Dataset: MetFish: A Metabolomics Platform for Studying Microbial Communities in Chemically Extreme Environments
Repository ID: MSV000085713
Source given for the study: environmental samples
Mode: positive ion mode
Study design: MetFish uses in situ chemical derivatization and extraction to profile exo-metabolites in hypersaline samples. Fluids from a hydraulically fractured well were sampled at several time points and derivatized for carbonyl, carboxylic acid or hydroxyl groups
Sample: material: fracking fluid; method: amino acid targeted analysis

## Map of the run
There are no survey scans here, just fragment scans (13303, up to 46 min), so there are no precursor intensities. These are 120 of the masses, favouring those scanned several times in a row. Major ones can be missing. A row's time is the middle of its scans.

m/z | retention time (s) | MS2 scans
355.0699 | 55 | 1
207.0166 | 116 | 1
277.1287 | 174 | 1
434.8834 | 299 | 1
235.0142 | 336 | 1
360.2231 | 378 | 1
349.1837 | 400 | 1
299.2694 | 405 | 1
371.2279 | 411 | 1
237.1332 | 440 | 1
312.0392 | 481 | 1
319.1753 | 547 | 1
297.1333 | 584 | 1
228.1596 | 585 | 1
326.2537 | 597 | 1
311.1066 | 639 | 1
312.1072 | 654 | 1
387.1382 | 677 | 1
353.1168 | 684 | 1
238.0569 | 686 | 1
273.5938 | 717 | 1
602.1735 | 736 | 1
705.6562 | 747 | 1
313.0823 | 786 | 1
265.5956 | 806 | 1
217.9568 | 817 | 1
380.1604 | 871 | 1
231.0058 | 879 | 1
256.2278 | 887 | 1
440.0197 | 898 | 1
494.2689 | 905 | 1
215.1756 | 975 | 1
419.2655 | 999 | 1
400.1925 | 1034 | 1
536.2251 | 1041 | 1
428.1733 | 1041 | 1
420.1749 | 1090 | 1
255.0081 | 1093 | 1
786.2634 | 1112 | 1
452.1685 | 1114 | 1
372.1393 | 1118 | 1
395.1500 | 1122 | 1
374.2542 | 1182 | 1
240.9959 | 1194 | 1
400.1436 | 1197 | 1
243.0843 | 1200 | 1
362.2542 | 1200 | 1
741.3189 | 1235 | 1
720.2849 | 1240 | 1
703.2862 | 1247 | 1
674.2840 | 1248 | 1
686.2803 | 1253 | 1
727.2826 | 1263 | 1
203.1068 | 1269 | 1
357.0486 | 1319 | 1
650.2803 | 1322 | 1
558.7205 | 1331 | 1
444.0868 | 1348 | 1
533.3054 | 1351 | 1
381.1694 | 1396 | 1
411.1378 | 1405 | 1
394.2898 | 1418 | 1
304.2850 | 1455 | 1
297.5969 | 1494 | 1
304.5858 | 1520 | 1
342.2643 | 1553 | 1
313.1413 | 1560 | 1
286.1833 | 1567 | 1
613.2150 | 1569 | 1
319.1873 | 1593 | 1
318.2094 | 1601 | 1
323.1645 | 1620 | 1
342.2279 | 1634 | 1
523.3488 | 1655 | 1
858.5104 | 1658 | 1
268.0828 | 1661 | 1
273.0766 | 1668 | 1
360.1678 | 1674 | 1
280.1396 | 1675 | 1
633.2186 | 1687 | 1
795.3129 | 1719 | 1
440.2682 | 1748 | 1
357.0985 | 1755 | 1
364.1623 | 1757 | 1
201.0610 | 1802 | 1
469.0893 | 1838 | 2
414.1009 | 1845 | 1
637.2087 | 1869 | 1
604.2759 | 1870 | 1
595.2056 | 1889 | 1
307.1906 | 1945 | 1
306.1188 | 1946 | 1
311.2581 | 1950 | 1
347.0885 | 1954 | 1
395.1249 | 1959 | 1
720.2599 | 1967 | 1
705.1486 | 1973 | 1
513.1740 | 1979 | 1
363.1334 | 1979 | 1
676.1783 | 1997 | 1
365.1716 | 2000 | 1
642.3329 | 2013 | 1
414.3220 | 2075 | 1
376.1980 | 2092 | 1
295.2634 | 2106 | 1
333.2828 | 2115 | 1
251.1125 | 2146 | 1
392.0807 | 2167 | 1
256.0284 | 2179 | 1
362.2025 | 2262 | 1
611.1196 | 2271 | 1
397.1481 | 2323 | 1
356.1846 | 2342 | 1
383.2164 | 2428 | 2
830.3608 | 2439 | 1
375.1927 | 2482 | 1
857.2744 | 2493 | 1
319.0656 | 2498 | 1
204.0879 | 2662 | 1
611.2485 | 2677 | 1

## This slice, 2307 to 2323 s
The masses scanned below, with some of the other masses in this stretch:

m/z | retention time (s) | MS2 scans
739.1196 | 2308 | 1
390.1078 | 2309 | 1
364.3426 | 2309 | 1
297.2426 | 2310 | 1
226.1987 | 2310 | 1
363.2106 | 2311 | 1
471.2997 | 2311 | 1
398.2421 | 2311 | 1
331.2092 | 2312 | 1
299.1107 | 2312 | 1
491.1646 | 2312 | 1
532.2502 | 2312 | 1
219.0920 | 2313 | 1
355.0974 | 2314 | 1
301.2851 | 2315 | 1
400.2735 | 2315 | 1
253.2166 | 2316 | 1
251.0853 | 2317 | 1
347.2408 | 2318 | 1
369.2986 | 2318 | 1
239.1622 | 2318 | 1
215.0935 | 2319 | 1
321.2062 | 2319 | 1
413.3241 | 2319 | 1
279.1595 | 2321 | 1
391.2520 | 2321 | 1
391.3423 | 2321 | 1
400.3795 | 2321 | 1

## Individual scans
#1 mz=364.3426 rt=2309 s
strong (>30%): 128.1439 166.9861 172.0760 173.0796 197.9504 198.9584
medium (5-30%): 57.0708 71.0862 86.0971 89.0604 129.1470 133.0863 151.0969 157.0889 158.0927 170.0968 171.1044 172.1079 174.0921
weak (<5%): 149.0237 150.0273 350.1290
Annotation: Composition C20H46NO4+; not identified further. This ion alone may not settle the call.

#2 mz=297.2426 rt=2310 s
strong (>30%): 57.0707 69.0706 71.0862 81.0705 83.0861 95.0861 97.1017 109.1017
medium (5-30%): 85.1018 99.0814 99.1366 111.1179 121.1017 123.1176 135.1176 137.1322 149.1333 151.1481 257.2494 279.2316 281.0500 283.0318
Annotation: Composition C18H33O3+; not identified further.
Peak assignments:
- 57.0707: C4H9+
- 69.0706: C5H9+
- 71.0862: C5H11+
- 81.0705: C6H9+
- 83.0861: C6H11+
- 85.1018: C6H13+
- 95.0861: C7H11+
- 97.1017: C7H13+
- 99.0814: C6H11O+
- 109.1017: C8H13+
- 111.1179: C8H15+
- 121.1017: C9H13+
- 123.1176: C9H15+
- 135.1176: C10H15+
- 149.1333: C11H17+
- 151.1481: C11H19+

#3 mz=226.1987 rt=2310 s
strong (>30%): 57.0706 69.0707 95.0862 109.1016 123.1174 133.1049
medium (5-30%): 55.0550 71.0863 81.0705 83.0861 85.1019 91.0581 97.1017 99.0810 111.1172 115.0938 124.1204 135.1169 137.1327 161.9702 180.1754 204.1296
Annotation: Unassigned.

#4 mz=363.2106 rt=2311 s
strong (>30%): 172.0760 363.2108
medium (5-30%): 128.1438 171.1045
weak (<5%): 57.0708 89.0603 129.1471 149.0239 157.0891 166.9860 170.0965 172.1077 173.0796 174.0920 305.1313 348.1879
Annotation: Tentatively N,N-dibutyl-5-(dimethylamino)naphthalene-1-sulfonamide, CCCCN(CCCC)S(=O)(=O)c1cccc2c(N(C)C)cccc12 or a related isomer (C20H30N2O2S, [M+H]+). Class: Naphthalenes.
Ranked candidates for C20H30N2O2S [M+H]+:
- N,N-dibutyl-5-(dimethylamino)naphthalene-1-sulfonamide, CCCCN(CCCC)S(=O)(=O)c1cccc2c(N(C)C)cccc12, p=0.22
- 5-(dimethylamino)-N-octylnaphthalene-1-sulfonamide, CCCCCCCCNS(=O)(=O)c1cccc2c(N(C)C)cccc12, p=0.08
- none of these, p=0.70
Peak assignments:
- 57.0708: C4H9+
- 128.1438: C8H18N+
- 172.0760: C11H10NO+
- 363.2108: C20H31N2O2S+ precursor

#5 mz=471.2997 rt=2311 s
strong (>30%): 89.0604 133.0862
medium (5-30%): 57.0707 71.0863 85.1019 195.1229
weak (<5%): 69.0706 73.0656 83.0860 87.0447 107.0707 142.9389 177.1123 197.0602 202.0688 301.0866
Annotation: Tentatively CCCCCCCCCCCCCCOCCOCCOCCOCCOS(=O)(=O)O or a related isomer (C22H46O8S, [M+H]+).
Ranked candidates for C22H46O8S [M+H]+:
- CCCCCCCCCCCCCCOCCOCCOCCOCCOS(=O)(=O)O, p=0.30
- none of these, p=0.70
Peak assignments:
- 57.0707: C4H9+
- 71.0863: C5H11+
- 83.0860: C6H11+
- 85.1019: C6H13+
- 89.0604: C4H9O2+
- 107.0707: C4H11O3+
- 133.0862: C6H13O3+
- 195.1229: C8H19O5+

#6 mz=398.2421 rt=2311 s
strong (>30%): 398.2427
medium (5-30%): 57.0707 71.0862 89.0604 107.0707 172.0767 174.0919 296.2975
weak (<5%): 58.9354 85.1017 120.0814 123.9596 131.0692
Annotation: Ion C21H33N3NaO3+, likely [M+Na]+ of C21H33N3O3; structure open. This ion alone may not settle the call.
Peak assignments:
- 57.0707: C4H9+
- 71.0862: C5H11+
- 85.1017: C6H13+
- 107.0707: C4H11O3+
- 120.0814: C8H10N+
- 172.0767: C11H10NO+
- 398.2427: C21H33N3NaO3+ precursor

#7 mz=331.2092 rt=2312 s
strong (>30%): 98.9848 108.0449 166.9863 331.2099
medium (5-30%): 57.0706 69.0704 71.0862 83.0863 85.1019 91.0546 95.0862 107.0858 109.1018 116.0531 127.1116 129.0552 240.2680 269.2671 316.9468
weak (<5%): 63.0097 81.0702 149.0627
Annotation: Low-mass fragments fit 129.0552 C6H9O3+, 109.1018 C8H13+, 108.0449 C6H6NO+, 107.0858 C8H11+, 95.0862 C7H11+, 91.0546 C7H7+, 85.1019 C6H13+, 83.0863 C6H11+, 81.0702 C6H9+, 71.0862 C5H11+, 69.0704 C5H9+, 57.0706 C4H9+.

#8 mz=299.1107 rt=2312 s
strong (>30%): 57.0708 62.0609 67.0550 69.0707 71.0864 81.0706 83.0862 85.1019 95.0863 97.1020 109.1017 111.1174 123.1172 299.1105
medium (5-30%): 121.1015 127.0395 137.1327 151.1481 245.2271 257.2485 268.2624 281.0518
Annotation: Ion formula probably C12H20NaO7+. This spectrum alone may not be enough to confirm it.
Ranked candidates for C12H20O7 [M+Na]+:
- Triethyl citrate, CCOC(=O)CC(O)(CC(=O)OCC)C(=O)OCC, p=0.23
- none of these, p=0.77
Peak assignments:
- 57.0708: C4H9+
- 67.0550: C5H7+
- 69.0707: C5H9+
- 71.0864: C5H11+
- 81.0706: C6H9+
- 83.0862: C6H11+
- 85.1019: C6H13+
- 95.0863: C7H11+
- 97.1020: C7H13+
- 109.1017: C8H13+
- 111.1174: C8H15+
- 121.1015: C9H13+
- 123.1172: C9H15+
- 127.0395: C6H7O3+
- 137.1327: C10H17+
- 299.1105: C12H20NaO7+ precursor

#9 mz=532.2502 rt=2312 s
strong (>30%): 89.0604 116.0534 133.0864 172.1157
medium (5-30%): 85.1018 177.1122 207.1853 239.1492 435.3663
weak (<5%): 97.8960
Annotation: Low-mass fragments fit 133.0864 C6H13O3+, 89.0604 C4H9O2+, 85.1018 C6H13+. Possible markers: 133.0864 (polyethylene glycol unit), 89.0604 (polyethylene glycol unit).

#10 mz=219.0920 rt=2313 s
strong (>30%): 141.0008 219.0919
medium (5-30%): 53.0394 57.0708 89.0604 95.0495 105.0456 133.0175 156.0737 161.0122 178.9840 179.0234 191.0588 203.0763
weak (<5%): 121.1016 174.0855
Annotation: Low-mass fragments fit 105.0456 C6H5N2+, 89.0604 C4H9O2+, 57.0708 C4H9+, 53.0394 C4H5+. Possible markers: 89.0604 (polyethylene glycol unit).

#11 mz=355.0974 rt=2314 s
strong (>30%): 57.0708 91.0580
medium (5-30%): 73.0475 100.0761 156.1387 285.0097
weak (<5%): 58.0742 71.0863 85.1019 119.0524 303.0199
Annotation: Candidate ion formulas, none certain: C15H19N2O6S+ 0.09. Low-mass fragments fit 100.0761 C5H10NO+, 57.0708 C4H9+.

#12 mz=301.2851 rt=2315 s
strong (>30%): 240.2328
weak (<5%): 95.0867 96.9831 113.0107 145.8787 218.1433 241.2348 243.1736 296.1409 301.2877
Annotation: Tentatively lauramidopropyl dimethylamine oxide, CCCCCCCCCCCC(=O)NCCC[N+](C)(C)[O-] or a related isomer (C17H36N2O2, [M+H]+). Class: Fatty Acyls.
Ranked candidates for C17H36N2O2 [M+H]+:
- lauramidopropyl dimethylamine oxide, CCCCCCCCCCCC(=O)NCCC[N+](C)(C)[O-], p=0.43
- none of these, p=0.57
Peak assignments:
- 240.2328: C15H30NO+ (loss of C2H7NO)
- 301.2877: C17H37N2O2+ precursor

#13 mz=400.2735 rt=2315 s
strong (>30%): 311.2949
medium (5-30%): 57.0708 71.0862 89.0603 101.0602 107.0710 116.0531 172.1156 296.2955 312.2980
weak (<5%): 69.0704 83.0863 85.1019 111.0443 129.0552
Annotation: Low-mass fragments fit 107.0710 C4H11O3+, 101.0602 C5H9O2+, 89.0603 C4H9O2+, 71.0862 C5H11+, 57.0708 C4H9+.

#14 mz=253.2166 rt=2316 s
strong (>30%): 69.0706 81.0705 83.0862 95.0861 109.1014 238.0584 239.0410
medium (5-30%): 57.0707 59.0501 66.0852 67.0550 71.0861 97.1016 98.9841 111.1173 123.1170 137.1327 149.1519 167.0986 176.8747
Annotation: Composition C16H29O2+; not identified further.
Peak assignments:
- 57.0707: C4H9+
- 59.0501: C3H7O+
- 67.0550: C5H7+
- 69.0706: C5H9+
- 71.0861: C5H11+
- 81.0705: C6H9+
- 83.0862: C6H11+
- 95.0861: C7H11+
- 97.1016: C7H13+
- 109.1014: C8H13+
- 111.1173: C8H15+
- 123.1170: C9H15+
- 137.1327: C10H17+

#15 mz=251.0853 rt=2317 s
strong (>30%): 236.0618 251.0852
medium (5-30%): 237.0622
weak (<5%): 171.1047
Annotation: [M+H]+ of C12H14N2O2S: Dansylamide, CN(C)c1cccc2c(S(N)(=O)=O)cccc12, or an isomer much like it. Class: Naphthalenes.
Ranked candidates for C12H14N2O2S [M+H]+:
- Dansylamide, CN(C)c1cccc2c(S(N)(=O)=O)cccc12, p=0.48
- none of these, p=0.52
Peak assignments:
- 236.0618: C11H12N2O2S+•
- 251.0852: C12H15N2O2S+ precursor

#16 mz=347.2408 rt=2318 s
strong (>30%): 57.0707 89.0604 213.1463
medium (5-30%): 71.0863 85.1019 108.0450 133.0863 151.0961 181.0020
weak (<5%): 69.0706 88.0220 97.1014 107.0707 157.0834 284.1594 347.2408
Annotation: Low-mass fragments fit 108.0450 C6H6NO+, 89.0604 C4H9O2+, 85.1019 C6H13+, 71.0863 C5H11+, 57.0707 C4H9+. Possible markers: 89.0604 (polyethylene glycol unit).

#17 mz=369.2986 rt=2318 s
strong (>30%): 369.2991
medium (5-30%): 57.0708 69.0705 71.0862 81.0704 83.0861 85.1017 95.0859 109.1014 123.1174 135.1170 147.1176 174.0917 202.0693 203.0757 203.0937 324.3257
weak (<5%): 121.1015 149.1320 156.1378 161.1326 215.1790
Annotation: Low-mass fragments fit 147.1176 C11H15+, 135.1170 C10H15+, 123.1174 C9H15+, 121.1015 C9H13+, 109.1014 C8H13+, 95.0859 C7H11+, 85.1017 C6H13+, 83.0861 C6H11+, 81.0704 C6H9+, 71.0862 C5H11+, 69.0705 C5H9+, 57.0708 C4H9+.

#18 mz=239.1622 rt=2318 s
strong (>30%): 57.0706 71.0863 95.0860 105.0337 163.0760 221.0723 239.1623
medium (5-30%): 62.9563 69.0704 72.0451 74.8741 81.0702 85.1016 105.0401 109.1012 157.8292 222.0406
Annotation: Ion formula probably C12H24NaO3+. This spectrum alone may not be enough to confirm it.
Peak assignments:
- 57.0706: C4H9+
- 69.0704: C5H9+
- 71.0863: C5H11+
- 81.0702: C6H9+
- 85.1016: C6H13+
- 95.0860: C7H11+
- 109.1012: C8H13+
- 239.1623: C12H24NaO3+ precursor

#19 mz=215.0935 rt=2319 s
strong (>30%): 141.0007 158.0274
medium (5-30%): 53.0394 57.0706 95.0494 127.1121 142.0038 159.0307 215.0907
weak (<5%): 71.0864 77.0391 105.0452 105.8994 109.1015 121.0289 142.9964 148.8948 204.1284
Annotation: Neutral losses: C6H10O5 to 53.0394. Low-mass fragments fit 127.1121 C8H15O+, 95.0494 C6H7O+, 57.0706 C4H9+, 53.0394 C4H5+.

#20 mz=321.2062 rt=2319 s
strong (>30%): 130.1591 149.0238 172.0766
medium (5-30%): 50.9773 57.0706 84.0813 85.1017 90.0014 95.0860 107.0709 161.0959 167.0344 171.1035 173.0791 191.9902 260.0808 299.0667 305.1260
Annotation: Low-mass fragments fit 130.1591 C8H20N+, 107.0709 C4H11O3+, 95.0860 C7H11+, 85.1017 C6H13+, 84.0813 C5H10N+, 57.0706 C4H9+. Possible markers: 84.0813 (lysine or pipecolate immonium).

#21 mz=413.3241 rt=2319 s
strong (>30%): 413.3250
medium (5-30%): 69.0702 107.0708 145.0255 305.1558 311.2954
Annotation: Ion C22H46NaO5+, likely [M+Na]+ of C22H46O5; structure open. This ion alone may not settle the call.
Peak assignments:
- 69.0702: C5H9+
- 107.0708: C4H11O3+
- 311.2954: C20H39O2+
- 413.3250: C22H46NaO5+ precursor

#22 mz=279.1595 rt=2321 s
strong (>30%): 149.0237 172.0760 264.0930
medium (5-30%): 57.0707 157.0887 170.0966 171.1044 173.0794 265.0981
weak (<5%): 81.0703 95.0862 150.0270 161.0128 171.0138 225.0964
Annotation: Ion C16H23O4+, likely [M+H]+ of C16H22O4; structure open.

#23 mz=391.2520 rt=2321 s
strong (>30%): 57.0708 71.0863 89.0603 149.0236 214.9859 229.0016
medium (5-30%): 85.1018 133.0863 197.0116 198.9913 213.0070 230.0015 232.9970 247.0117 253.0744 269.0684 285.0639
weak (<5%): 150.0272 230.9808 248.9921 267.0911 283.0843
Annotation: Low-mass fragments fit 89.0603 C4H9O2+, 85.1018 C6H13+, 71.0863 C5H11+, 57.0708 C4H9+. Possible markers: 89.0603 (polyethylene glycol unit).

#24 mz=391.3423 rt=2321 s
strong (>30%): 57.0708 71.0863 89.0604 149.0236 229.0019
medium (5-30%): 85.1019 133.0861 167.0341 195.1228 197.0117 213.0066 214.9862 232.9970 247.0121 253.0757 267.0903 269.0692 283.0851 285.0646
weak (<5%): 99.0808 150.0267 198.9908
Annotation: Ion C22H47O5+, likely [M+H]+ of C22H46O5; structure open.

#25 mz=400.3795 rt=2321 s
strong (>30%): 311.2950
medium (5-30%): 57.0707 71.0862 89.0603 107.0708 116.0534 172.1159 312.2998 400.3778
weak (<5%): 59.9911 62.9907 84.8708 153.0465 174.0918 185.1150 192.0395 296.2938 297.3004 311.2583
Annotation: Composition C24H50NO3+; not identified further.
Ranked candidates for C24H50NO3 [M]+:
- 2-hydroxyethyl-dimethyl-(2-octadecanoyloxyethyl)azanium, CCCCCCCCCCCCCCCCCC(=O)OCC[N+](C)(C)CCO, p=0.37
- none of these, p=0.63
Peak assignments:
- 57.0707: C4H9+
- 71.0862: C5H11+
- 107.0708: C4H11O3+
- 311.2950: C20H39O2+ (loss of C4H11NO)
- 400.3778: C24H50NO3+ precursor

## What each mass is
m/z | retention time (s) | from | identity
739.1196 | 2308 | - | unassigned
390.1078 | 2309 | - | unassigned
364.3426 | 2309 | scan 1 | probably C20H46NO4+
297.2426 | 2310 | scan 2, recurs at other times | C18H33O3+ (perhaps background, or a peak's tail)
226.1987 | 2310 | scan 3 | unassigned
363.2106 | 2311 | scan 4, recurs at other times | tentatively N,N-dibutyl-5-(dimethylamino)naphthalene-1-sulfonamide or an isomer, C20H30N2O2S [M+H]+ (perhaps background, or a peak's tail)
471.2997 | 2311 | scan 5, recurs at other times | tentatively CCCCCCCCCCCCCCOCCOCCOCCOCCOS(=O)(=O)O or an isomer, C22H46O8S [M+H]+, usually a lab contaminant (perhaps background, or a peak's tail)
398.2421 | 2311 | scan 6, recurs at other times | probably C21H33N3O3 [M+Na]+ (perhaps background, or a peak's tail)
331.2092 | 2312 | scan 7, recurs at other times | unassigned (perhaps background, or a peak's tail)
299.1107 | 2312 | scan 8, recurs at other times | tentatively C12H20NaO7+ (perhaps background, or a peak's tail)
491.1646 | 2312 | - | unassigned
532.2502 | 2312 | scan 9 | unassigned
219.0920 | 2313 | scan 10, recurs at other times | unassigned (perhaps background, or a peak's tail)
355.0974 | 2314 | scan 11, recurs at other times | unassigned (perhaps background, or a peak's tail)
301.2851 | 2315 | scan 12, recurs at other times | tentatively lauramidopropyl dimethylamine oxide or an isomer, C17H36N2O2 [M+H]+, usually a lab contaminant (perhaps background, or a peak's tail)
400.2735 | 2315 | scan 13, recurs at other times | unassigned (perhaps background, or a peak's tail)
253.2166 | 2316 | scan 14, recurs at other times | C16H29O2+ (perhaps background, or a peak's tail)
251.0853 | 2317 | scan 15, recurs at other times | Dansylamide or an isomer, C12H14N2O2S [M+H]+ (perhaps background, or a peak's tail)
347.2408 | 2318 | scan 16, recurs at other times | unassigned (perhaps background, or a peak's tail)
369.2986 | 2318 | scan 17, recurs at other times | unassigned (perhaps background, or a peak's tail)
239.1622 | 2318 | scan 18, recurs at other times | tentatively C12H24NaO3+ (perhaps background, or a peak's tail)
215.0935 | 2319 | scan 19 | unassigned
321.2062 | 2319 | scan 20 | unassigned
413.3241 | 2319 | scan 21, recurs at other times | probably C22H46O5 [M+Na]+ (perhaps background, or a peak's tail)
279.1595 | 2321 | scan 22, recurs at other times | probably C16H22O4 [M+H]+ (perhaps background, or a peak's tail)
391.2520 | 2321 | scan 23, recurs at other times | unassigned (perhaps background, or a peak's tail)
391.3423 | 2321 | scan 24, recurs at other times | probably C22H46O5 [M+H]+ (perhaps background, or a peak's tail)
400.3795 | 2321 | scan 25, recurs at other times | C24H50NO3+ (perhaps background, or a peak's tail)